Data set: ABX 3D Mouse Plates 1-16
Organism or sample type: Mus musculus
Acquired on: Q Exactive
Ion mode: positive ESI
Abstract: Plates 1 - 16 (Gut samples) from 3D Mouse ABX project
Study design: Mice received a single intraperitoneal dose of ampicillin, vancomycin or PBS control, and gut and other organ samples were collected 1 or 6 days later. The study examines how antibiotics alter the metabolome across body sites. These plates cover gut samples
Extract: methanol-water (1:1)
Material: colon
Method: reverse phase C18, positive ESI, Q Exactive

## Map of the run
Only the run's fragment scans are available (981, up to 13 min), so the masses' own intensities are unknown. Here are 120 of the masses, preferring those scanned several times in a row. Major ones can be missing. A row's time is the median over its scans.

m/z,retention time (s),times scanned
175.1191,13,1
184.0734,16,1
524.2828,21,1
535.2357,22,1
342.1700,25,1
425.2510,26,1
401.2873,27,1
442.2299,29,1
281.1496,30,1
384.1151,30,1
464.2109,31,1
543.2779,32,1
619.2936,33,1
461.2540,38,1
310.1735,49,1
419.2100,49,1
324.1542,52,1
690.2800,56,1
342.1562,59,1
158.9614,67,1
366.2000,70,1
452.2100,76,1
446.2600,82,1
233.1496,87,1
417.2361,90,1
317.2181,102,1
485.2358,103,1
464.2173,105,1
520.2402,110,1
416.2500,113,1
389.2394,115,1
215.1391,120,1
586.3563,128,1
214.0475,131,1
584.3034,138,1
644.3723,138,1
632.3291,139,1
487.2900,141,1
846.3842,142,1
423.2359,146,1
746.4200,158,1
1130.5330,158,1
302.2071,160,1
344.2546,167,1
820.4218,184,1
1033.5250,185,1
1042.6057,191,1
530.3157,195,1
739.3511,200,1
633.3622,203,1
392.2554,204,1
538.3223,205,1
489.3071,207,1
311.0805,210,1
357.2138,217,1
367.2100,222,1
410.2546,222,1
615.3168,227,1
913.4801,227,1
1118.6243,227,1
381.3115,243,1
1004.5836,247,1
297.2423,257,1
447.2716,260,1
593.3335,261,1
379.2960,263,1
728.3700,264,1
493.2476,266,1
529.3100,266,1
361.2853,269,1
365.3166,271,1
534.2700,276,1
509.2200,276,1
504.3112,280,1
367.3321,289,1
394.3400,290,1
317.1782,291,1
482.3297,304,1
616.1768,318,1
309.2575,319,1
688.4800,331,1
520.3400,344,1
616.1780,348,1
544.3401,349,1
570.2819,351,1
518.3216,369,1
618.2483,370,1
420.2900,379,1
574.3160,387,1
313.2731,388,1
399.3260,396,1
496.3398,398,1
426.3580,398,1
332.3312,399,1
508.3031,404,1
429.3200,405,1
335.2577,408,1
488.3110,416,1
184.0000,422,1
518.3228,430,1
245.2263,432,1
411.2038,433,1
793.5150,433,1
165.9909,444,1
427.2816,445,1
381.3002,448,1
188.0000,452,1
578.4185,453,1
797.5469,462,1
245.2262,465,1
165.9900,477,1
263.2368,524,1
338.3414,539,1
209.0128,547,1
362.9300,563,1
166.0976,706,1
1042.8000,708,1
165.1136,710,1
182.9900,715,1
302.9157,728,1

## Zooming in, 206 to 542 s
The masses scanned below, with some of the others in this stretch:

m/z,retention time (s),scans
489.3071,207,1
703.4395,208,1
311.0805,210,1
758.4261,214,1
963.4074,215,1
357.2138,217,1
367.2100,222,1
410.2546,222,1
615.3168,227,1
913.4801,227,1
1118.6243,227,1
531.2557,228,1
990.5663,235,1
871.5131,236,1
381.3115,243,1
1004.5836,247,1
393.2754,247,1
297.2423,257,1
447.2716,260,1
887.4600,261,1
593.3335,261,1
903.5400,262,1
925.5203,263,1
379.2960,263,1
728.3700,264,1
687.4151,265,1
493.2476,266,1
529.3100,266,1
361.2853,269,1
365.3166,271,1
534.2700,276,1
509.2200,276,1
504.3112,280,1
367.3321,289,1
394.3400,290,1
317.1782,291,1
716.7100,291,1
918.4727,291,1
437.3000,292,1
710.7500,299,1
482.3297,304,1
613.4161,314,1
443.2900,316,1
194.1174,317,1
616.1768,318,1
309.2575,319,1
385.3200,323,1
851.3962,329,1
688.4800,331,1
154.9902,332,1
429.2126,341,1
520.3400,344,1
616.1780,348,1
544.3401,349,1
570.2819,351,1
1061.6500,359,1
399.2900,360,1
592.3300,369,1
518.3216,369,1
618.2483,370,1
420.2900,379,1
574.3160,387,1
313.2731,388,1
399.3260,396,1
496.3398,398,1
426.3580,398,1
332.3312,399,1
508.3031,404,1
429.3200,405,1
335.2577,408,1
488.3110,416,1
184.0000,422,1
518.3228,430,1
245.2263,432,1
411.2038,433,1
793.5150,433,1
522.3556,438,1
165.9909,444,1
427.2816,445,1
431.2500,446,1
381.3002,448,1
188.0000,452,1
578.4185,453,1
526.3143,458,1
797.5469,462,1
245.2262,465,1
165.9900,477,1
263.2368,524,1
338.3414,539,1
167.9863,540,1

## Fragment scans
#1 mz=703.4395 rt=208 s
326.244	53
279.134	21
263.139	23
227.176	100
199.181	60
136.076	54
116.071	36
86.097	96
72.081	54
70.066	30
Peaks explained: 227.176 C12H23N2O2+, 199.181 C11H23N2O+, 86.097 C5H12N+. C36H59N6O8+; most likely C36H58N6O8 as [M+H]+. No structure assigned. Class: Carboxylic acids and derivatives.
Chance of each structure for C36H58N6O8 [M+H]+: CC(C)CC(N)C(=O)NC(CC(C)C)C(=O)NC(C(=O)NC(C(=O)NC(Cc1ccc(O)cc1)C(=O)N1CCCC1C(=O)O)C(C)C)C(C)C (in silico) (14%); something else (86%)

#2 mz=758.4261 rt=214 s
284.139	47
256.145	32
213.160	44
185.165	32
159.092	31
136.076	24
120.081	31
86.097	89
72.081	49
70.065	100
Small ions: 159.092 C10H11N2+, 120.081 C8H10N+, 86.097 C5H12N+, 72.081 C4H10N+, 70.065 C4H8N+. Formula: undetermined. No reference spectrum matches.

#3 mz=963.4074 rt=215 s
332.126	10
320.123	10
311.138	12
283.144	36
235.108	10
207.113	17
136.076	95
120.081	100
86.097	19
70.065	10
The ion is C46H59N8O15+. Class: Polypeptides.

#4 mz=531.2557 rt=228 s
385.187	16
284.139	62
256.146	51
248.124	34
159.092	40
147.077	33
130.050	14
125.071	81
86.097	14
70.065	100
Assigned product ions: 125.071 C6H9N2O+, 70.065 C4H8N+. C25H35N6O7+; most likely C25H34N6O7 as [M+H]+. No structure assigned.
Chance of each structure for C25H34N6O7 [M+H]+: CC(O)C(NC(=O)C(Cc1c[nH]c2ccccc12)NC(=O)C1CCCN1)C(=O)NC(CCC(N)=O)C(=O)O (in silico) (19%); something else (81%)

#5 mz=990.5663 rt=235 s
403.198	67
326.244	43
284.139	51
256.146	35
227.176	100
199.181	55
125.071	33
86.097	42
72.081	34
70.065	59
C51H76N9O11+; most likely C51H75N9O11 as [M+H]+. No structure assigned. Class: Polypeptides.

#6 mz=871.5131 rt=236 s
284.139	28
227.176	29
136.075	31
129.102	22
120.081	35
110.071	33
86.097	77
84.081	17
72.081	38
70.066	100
Small ions: 120.081 C8H10N+, 110.071 C5H8N3+, 86.097 C5H12N+, 72.081 C4H10N+, 70.066 C4H8N+. Formula: undetermined. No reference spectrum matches.

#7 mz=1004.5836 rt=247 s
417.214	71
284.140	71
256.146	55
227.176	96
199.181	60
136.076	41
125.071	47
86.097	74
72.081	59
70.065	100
Small ions: 136.076 C8H10NO+, 125.071 C6H9N2O+, 86.097 C5H12N+, 72.081 C4H10N+, 70.065 C4H8N+. Formula: undetermined. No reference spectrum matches.

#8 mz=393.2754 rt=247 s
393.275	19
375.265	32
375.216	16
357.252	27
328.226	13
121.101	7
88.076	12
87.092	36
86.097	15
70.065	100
Losses from the precursor: H2O to 375.265. C22H37N2O4+; most likely C22H36N2O4 as [M+H]+. No structure assigned.

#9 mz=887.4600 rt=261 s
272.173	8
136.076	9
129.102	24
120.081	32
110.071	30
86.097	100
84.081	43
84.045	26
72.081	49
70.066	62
Small ions: 120.081 C8H10N+, 86.097 C5H12N+, 84.081 C5H10N+, 72.081 C4H10N+, 70.066 C4H8N+. Formula: undetermined. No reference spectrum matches.

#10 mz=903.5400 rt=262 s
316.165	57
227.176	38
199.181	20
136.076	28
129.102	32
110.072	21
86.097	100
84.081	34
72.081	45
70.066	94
Small ions: 129.102 C6H13N2O+, 86.097 C5H12N+, 84.081 C5H10N+, 72.081 C4H10N+, 70.066 C4H8N+. Formula: undetermined. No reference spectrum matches.

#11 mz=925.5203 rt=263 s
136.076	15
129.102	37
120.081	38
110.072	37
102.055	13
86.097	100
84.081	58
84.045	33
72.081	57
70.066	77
Small ions: 120.081 C8H10N+, 86.097 C5H12N+, 84.081 C5H10N+, 72.081 C4H10N+, 70.066 C4H8N+. Formula: undetermined. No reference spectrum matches.

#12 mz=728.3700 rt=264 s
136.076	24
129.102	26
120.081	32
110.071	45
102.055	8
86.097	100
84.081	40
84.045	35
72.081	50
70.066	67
Small ions: 110.071 C5H8N3+, 86.097 C5H12N+, 84.081 C5H10N+, 72.081 C4H10N+, 70.066 C4H8N+. Formula candidates: C45H50N3O6+, score 0.11. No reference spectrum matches.

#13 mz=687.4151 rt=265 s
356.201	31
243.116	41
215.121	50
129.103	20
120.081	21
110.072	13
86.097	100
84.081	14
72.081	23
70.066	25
Small ions: 129.103 C6H13N2O+, 120.081 C8H10N+, 86.097 C5H12N+, 72.081 C4H10N+, 70.066 C4H8N+. Formula: undetermined. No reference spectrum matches.

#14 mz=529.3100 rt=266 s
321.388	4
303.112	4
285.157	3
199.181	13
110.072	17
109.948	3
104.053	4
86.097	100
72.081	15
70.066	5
Small ions: 110.072 C5H8N3+, 86.097 C5H12N+, 72.081 C4H10N+. Formula: undetermined. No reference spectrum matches.

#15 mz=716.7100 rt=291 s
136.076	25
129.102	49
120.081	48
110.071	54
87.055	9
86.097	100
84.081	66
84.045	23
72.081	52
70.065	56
Small ions: 110.071 C5H8N3+, 86.097 C5H12N+, 84.081 C5H10N+, 72.081 C4H10N+, 70.065 C4H8N+. Formula: undetermined. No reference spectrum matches.

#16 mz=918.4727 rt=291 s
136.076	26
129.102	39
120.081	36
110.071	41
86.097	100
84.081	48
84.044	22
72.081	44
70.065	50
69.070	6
Small ions: 110.071 C5H8N3+, 86.097 C5H12N+, 84.081 C5H10N+, 72.081 C4H10N+, 70.065 C4H8N+. Formula: undetermined. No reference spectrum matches.

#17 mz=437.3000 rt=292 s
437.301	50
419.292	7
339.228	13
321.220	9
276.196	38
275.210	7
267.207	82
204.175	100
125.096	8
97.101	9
The ion is C24H41N2O5+.

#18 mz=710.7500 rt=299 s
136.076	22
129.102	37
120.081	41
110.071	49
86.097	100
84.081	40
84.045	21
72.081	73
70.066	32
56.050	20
Small ions: 120.081 C8H10N+, 110.071 C5H8N3+, 86.097 C5H12N+, 84.081 C5H10N+, 72.081 C4H10N+. Formula candidates: C45H96N3O2+, score 0.11. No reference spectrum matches.

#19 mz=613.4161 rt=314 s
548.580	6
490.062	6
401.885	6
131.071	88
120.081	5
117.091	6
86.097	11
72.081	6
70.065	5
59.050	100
Small ions: 131.071 C6H11O3+, 120.081 C8H10N+, 86.097 C5H12N+, 72.081 C4H10N+, 59.050 C3H7O+. Formula: undetermined. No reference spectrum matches.

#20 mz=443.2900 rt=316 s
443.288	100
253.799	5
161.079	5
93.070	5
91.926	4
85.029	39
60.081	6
Small ions: 93.070 C7H9+, 85.029 C4H5O2+, 60.081 C3H10N+. Formula candidates: C26H39N2O4+, score 0.25. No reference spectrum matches.

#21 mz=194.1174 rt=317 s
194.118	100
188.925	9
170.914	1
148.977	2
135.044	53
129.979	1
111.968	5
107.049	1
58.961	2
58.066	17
Losses from the precursor: C3H9N to 135.044. [M]+ of C11H16NO2; best candidate, uncertain: (4-carboxyphenyl)methyl-trimethylazanium, C[N+](C)(C)Cc1ccc(C(=O)O)cc1. This scan alone may not settle the call.
Chance of each structure for C11H16NO2 [M]+: (4-carboxyphenyl)methyl-trimethylazanium, C[N+](C)(C)Cc1ccc(C(=O)O)cc1 (62%); (3-carboxyphenyl)methyl-trimethylazanium, C[N+](C)(C)Cc1cccc(C(=O)O)c1 (3%); something else (35%)

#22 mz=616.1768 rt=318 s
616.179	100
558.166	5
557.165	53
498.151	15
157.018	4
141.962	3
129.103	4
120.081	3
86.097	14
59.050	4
Small ions: 129.103 C6H13N2O+, 120.081 C8H10N+, 86.097 C5H12N+, 59.050 C3H7O+. Formula: undetermined. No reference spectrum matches.

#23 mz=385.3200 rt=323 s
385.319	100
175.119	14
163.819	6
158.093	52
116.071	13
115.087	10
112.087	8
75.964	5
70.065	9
Fragment formulas: 175.119 C6H15N4O2+, 158.093 C6H12N3O2+, 116.071 C5H10NO2+. [M+H]+ of C20H40N4O3; a weak lead is C14:0 N-Acyl Arginine, CCCCCCCCCCCCCC(=O)NC(CCCN=C(N)N)C(=O)O or something close to it.

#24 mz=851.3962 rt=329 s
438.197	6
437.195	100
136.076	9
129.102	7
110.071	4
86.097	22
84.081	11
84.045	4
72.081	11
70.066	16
Small ions: 136.076 C8H10NO+, 86.097 C5H12N+, 84.081 C5H10N+, 72.081 C4H10N+, 70.066 C4H8N+. Formula: undetermined. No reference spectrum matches.

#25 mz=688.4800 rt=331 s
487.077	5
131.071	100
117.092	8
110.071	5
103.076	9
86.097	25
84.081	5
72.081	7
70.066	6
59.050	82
Small ions: 131.071 C6H11O3+, 117.092 C6H13O2+, 103.076 C5H11O2+, 86.097 C5H12N+, 59.050 C3H7O+. Formula candidates: C40H66NO8+, score 0.37. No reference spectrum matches.

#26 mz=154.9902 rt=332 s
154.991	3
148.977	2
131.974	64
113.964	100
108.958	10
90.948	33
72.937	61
Reads as inorganic or metal-containing ion.

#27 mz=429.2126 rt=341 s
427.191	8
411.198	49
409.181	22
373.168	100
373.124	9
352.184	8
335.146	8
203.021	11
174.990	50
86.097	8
Small ions: 86.097 C5H12N+. Formula: undetermined. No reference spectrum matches.

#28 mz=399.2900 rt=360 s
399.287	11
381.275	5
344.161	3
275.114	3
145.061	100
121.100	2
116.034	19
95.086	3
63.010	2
Small ions: 145.061 C5H9N2O3+, 116.034 C4H6NO3+. Formula: undetermined. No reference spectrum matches.

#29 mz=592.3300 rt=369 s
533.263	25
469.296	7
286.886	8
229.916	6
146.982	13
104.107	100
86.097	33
Small ions: 104.107 C5H14NO+, 86.097 C5H12N+. Formula: undetermined. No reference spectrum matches.

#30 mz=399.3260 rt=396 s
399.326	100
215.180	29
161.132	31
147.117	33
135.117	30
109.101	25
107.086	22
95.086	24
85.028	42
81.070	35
Fragments: 161.132 C12H17+, 147.117 C11H15+, 85.028 C4H5O2+, 81.070 C6H9+. The ion is C27H43O2+. Class: Steroids and steroid derivatives.
Chance of each structure: 3-hydroxy-5-cholestenoic acid, CC(CCCC(C)C1CCC2C3CC=C4CC(O)CCC4(C)C3CCC12C)C(=O)O as [M+H-H2O]+ (10%); 3beta,7beta-Dihydroxy-5beta-cholestan-26-oic acid, CC(CCCC(C)C1CCC2C3C(O)CC4CC(O)CCC4(C)C3CCC12C)C(=O)O as [M+H-2H2O]+ (3%); something else (87%)

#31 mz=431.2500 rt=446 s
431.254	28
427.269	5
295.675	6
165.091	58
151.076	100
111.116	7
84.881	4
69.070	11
Small ions: 111.116 C8H15+, 69.070 C5H9+. Formula candidates: C19H35N4O7+, score 0.21. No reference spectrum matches.

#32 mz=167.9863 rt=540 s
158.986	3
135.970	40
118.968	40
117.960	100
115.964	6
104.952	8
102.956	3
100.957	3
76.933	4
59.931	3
Reads as inorganic or metal-containing ion.

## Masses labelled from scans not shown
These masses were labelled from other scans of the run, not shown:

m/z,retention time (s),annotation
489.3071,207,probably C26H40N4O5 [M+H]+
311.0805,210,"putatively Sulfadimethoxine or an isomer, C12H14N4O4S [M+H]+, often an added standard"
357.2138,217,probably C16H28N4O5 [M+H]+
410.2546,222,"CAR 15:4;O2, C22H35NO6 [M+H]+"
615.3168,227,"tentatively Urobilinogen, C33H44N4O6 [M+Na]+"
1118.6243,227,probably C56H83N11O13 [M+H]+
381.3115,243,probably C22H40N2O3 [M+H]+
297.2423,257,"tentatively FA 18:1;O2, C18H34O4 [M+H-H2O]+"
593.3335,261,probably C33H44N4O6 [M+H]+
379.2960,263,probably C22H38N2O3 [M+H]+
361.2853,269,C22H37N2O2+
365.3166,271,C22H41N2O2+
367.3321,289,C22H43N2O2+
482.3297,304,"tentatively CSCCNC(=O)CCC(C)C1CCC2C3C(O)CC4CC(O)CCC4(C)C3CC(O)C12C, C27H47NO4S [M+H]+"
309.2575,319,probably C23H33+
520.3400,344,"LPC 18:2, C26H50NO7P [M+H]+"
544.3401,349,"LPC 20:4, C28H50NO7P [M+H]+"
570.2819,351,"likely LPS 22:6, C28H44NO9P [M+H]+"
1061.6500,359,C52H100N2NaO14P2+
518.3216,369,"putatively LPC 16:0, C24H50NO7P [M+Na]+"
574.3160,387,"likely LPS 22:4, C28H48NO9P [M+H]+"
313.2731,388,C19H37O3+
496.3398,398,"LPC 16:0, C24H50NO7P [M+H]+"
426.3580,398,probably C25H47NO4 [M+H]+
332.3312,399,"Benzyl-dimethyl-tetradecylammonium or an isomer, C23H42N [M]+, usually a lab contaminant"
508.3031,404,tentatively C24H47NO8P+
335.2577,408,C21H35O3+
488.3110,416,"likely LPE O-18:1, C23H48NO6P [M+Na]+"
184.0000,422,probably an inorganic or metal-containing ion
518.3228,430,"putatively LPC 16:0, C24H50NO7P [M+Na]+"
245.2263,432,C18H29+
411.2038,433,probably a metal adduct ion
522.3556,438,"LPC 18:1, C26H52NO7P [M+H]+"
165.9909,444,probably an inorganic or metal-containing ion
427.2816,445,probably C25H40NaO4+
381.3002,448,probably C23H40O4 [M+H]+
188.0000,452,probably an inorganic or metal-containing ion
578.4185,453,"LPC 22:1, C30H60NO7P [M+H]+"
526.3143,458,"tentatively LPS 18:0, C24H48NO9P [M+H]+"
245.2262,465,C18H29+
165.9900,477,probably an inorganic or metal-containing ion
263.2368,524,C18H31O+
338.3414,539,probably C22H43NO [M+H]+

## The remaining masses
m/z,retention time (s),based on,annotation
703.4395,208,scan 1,probably C36H58N6O8 [M+H]+
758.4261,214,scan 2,unassigned
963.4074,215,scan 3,C46H59N8O15+
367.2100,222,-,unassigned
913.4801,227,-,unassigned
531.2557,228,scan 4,probably C25H34N6O7 [M+H]+
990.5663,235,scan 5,probably C51H75N9O11 [M+H]+
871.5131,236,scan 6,unassigned
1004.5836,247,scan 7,unassigned
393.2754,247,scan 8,probably C22H36N2O4 [M+H]+
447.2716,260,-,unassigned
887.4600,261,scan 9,unassigned
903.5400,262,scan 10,unassigned
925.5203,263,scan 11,unassigned
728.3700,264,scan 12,unassigned
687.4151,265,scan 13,unassigned
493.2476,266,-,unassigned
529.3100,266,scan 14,unassigned
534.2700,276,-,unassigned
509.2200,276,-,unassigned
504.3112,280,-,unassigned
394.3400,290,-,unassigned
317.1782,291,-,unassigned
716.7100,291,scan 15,unassigned
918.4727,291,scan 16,unassigned
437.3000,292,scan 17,C24H41N2O5+
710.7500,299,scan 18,unassigned
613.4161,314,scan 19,unassigned
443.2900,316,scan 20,unassigned
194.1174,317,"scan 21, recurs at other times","tentatively (4-carboxyphenyl)methyl-trimethylazanium, C11H16NO2 [M]+, usually a lab contaminant (perhaps background, or a peak's tail)"
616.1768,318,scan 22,unassigned
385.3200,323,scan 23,"tentatively C14:0 N-Acyl Arginine or an isomer, C20H40N4O3 [M+H]+"
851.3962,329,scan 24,unassigned
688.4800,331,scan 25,unassigned
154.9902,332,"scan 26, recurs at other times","probably an inorganic or metal-containing ion (perhaps background, or a peak's tail)"
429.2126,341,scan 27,unassigned
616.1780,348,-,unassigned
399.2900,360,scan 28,unassigned
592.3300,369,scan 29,unassigned
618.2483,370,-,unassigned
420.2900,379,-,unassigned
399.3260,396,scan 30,C27H43O2+
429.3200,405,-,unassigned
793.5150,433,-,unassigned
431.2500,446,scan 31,unassigned
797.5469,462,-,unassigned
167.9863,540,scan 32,probably an inorganic or metal-containing ion